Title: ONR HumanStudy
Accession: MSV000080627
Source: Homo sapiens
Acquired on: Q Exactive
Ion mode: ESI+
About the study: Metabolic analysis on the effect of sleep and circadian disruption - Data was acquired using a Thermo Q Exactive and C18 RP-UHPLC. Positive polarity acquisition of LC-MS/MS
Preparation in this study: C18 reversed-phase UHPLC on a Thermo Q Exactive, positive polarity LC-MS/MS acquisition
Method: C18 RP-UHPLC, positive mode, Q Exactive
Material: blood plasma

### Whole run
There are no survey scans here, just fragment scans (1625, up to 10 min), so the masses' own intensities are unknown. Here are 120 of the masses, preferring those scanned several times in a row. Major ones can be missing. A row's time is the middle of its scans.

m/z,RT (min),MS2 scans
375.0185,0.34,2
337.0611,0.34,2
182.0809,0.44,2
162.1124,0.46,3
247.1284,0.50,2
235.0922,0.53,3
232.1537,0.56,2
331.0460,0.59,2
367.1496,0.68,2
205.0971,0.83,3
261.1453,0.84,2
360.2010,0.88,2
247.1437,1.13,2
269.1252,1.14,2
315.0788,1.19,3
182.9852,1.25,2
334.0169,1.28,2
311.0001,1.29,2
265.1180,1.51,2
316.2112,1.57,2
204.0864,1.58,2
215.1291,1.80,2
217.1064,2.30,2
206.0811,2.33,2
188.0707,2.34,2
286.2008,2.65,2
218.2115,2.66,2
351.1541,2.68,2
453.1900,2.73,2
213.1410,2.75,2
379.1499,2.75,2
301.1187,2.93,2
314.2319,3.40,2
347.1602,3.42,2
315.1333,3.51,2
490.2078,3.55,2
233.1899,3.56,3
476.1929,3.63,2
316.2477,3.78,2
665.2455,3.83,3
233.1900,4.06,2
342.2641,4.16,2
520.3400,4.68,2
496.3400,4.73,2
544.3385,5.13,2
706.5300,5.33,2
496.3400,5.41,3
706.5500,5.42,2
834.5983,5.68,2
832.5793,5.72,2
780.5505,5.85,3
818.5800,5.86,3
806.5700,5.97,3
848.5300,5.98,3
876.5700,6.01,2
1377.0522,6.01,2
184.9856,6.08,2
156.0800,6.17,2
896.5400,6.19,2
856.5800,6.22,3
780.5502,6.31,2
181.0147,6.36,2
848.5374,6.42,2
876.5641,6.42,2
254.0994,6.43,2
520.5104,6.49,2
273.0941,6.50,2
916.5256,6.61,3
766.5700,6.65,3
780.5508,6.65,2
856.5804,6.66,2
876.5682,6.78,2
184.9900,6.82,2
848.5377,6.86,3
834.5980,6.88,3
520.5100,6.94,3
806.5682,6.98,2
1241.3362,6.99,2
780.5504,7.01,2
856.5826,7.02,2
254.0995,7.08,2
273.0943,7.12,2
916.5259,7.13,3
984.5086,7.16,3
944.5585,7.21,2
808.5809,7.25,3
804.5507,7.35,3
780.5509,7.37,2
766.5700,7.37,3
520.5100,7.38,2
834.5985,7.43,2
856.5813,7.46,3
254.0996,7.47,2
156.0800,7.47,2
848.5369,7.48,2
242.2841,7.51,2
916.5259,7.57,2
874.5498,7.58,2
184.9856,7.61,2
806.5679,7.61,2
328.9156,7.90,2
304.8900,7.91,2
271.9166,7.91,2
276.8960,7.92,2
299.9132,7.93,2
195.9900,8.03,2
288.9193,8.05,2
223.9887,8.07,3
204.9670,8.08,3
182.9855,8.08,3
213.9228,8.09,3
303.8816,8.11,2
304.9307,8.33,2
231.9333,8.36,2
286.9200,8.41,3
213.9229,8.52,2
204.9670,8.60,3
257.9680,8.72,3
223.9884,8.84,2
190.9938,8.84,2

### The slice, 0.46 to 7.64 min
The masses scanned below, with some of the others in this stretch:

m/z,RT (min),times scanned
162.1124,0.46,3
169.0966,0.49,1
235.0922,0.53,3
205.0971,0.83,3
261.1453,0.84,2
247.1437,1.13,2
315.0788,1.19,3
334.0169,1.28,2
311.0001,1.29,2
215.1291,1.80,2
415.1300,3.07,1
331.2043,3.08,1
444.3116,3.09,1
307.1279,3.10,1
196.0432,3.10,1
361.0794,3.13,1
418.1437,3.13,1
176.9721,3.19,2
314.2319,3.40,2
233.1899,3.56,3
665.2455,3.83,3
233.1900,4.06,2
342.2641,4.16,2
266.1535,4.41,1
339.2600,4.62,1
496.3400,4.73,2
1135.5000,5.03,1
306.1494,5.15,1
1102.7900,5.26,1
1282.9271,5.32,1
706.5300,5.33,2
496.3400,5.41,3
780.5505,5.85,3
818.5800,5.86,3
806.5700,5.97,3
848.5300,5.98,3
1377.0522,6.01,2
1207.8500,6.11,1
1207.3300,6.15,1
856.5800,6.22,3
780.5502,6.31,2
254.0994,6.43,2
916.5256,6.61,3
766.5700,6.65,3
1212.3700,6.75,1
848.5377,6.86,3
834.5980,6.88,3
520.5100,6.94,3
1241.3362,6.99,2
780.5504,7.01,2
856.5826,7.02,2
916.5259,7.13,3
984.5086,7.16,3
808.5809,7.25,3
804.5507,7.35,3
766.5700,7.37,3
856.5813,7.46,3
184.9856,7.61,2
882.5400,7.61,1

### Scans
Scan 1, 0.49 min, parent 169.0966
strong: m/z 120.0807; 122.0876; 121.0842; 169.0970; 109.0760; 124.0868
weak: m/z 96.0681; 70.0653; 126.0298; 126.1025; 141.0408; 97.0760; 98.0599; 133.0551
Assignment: Composition C8H13N2O2+; not identified further.

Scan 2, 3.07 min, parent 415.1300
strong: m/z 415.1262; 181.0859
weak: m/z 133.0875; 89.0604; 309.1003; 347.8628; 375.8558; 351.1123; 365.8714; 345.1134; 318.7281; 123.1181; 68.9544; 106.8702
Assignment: Ranked ion formulas (unconfirmed): C24H19N2O5+, score 0.10. Mass differences fit CH2O2 + H2O to 351.1123. Small ions: 89.0604 C4H9O2+. Often a marker: 89.0604 (polyethylene glycol unit); isomers are possible.

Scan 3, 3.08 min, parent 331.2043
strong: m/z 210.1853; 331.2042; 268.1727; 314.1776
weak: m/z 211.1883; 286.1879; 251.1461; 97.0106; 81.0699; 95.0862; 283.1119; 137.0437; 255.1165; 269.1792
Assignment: Tentative composition C16H31N2O3S+.
Assigned peaks: 81.0699 C6H9+; 95.0862 C7H11+; 97.0106 C5H5S+; 210.1853 C13H24NO+; 251.1461 C15H23OS+; 268.1727 C15H26NOS+ loss of CH5NO2; 314.1776 C16H28NO3S+ loss of NH3; 331.2042 C16H31N2O3S+ precursor

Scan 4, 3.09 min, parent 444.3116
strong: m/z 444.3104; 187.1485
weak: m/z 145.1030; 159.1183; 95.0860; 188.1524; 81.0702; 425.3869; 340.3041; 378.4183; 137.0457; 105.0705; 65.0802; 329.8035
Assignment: Small ions: 105.0705 C8H9+, 95.0860 C7H11+, 81.0702 C6H9+.

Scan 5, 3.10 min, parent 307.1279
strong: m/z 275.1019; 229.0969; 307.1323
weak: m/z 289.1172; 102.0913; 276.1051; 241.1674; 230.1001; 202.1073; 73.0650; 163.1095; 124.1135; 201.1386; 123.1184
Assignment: Ion C15H19N2O5+, likely [M+H]+ of C15H18N2O5; structure open. A better scan would help confirm this.
Assigned peaks: 73.0650 C4H9O+; 102.0913 C5H12NO+; 201.1386 C13H17N2+; 202.1073 C9H16NO4+; 229.0969 C13H13N2O2+ loss of C2H6O3; 275.1019 C14H15N2O4+ loss of CH4O; 289.1172 C15H17N2O4+ loss of H2O; 307.1323 C15H19N2O5+ precursor

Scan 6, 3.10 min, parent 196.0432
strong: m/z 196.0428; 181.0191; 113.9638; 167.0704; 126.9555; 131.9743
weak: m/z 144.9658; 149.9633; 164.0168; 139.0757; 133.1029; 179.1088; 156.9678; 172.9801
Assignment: Tentative composition C9H10NO2S+. This spectrum alone may not be enough to confirm it.

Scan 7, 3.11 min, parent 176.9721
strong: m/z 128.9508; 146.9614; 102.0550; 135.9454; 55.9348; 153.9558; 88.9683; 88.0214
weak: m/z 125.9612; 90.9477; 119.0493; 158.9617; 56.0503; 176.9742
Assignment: Reads as inorganic or metal-containing ion.

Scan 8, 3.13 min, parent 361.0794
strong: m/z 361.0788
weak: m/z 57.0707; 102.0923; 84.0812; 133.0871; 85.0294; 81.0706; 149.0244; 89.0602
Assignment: Composition C18H14N2NaO5+; not identified further. This ion alone may not settle the call.

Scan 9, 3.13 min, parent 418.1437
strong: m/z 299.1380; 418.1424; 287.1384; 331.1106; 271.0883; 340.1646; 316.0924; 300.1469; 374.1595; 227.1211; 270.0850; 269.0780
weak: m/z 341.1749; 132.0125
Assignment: Unassigned.

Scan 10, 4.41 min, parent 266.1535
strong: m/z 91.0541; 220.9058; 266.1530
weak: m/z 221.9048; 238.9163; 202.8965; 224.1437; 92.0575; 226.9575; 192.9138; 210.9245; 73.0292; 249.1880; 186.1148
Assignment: Small ions: 91.0541 C7H7+, 73.0292 C3H5O2+. Often a marker: 91.0541 (benzyl or tropylium); isomers are possible.

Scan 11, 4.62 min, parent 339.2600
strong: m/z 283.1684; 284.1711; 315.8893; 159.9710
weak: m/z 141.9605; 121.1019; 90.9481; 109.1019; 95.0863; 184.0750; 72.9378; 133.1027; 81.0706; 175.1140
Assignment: Small ions: 121.1019 C9H13+, 109.1019 C8H13+, 95.0863 C7H11+, 81.0706 C6H9+.

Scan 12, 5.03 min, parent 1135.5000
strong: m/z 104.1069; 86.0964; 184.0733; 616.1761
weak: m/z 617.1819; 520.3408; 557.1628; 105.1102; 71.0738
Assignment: Small ions: 104.1069 C5H14NO+, 86.0964 C5H12N+. Often a marker: 104.1069 (choline); isomers are possible.

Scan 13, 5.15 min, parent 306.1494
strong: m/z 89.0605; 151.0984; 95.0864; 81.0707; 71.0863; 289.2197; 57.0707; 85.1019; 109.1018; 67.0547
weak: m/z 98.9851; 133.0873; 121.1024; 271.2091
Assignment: Small ions: 109.1018 C8H13+, 95.0864 C7H11+, 89.0605 C4H9O2+, 85.1019 C6H13+, 81.0707 C6H9+, 71.0863 C5H11+, 67.0547 C5H7+, 57.0707 C4H9+. Often a marker: 89.0605 (polyethylene glycol unit); isomers are possible.

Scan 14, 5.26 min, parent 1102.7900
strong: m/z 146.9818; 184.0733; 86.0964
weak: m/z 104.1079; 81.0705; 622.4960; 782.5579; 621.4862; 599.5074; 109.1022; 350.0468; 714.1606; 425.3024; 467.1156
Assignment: Small ions: 104.1079 C5H14NO+, 86.0964 C5H12N+, 81.0705 C6H9+. Often a marker: 104.1079 (choline); isomers are possible.

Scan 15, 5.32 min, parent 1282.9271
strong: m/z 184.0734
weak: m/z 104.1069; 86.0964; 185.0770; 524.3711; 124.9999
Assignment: Small ions: 104.1069 C5H14NO+, 86.0964 C5H12N+. Often a marker: 104.1069 (choline); isomers are possible.

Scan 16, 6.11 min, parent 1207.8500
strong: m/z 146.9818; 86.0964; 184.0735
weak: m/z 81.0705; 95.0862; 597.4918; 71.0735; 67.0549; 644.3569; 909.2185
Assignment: Small ions: 95.0862 C7H11+, 86.0964 C5H12N+, 81.0705 C6H9+.

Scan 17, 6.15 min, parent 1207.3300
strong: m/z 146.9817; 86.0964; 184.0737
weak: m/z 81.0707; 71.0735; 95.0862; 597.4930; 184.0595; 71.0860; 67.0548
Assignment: Small ions: 95.0862 C7H11+, 86.0964 C5H12N+, 81.0707 C6H9+.

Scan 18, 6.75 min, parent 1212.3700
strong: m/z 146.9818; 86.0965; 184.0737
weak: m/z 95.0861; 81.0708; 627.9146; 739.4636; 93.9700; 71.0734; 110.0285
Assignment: Small ions: 95.0861 C7H11+, 86.0965 C5H12N+.

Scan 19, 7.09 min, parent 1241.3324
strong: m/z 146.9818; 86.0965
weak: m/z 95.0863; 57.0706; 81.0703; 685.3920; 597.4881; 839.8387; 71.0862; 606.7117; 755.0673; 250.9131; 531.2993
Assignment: Small ions: 95.0863 C7H11+, 86.0965 C5H12N+, 57.0706 C4H9+. Often a marker: 86.0965 (leucine or isoleucine immonium); isomers are possible.

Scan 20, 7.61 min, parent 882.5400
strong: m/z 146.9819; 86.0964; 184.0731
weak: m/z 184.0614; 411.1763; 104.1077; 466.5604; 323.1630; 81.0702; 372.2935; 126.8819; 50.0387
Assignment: Small ions: 104.1077 C5H14NO+, 86.0964 C5H12N+.

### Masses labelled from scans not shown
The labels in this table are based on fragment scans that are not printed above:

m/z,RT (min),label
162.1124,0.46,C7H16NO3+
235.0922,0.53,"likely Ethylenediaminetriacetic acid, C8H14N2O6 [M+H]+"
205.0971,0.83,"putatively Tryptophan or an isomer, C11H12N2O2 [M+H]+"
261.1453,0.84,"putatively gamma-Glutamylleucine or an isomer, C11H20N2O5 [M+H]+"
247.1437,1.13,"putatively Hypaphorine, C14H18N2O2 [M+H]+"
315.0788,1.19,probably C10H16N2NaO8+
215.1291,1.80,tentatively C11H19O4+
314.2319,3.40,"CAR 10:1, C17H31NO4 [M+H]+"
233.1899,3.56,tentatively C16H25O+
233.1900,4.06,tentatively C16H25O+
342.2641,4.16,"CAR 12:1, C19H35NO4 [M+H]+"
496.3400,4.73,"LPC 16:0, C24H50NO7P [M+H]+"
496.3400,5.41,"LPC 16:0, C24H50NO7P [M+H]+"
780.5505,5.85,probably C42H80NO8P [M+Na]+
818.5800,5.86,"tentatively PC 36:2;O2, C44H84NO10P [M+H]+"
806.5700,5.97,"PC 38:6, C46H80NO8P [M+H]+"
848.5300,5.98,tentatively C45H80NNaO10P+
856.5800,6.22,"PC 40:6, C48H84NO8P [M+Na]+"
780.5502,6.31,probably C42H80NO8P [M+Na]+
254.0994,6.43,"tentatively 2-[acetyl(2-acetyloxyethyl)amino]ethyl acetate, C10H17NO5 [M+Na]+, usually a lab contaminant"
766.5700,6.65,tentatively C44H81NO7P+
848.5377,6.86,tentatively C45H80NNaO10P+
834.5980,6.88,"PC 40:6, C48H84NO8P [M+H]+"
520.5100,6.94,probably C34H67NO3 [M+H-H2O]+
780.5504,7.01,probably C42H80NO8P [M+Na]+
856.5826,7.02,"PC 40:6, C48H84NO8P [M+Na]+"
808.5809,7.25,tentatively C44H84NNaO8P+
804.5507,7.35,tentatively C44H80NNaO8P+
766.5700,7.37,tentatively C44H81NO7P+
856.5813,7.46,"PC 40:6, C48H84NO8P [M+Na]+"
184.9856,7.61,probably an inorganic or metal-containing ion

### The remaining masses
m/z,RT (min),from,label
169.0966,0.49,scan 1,probably C8H13N2O2+
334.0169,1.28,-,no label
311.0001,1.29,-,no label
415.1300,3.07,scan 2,no label
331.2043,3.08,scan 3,tentatively C16H31N2O3S+
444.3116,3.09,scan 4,no label
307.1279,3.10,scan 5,probably C15H18N2O5 [M+H]+
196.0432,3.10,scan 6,tentatively C9H10NO2S+
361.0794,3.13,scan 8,probably C18H14N2NaO5+
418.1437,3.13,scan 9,no label
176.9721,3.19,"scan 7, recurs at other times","probably an inorganic or metal-containing ion (perhaps background, or a peak's tail)"
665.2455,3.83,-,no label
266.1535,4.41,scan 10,no label
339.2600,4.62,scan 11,no label
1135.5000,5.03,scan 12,no label
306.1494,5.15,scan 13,no label
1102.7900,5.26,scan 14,no label
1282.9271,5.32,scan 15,no label
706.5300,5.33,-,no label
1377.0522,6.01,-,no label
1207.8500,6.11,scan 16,no label
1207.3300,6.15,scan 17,no label
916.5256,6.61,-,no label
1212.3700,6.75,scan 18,no label
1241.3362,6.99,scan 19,no label
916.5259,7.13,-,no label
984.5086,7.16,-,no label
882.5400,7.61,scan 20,no label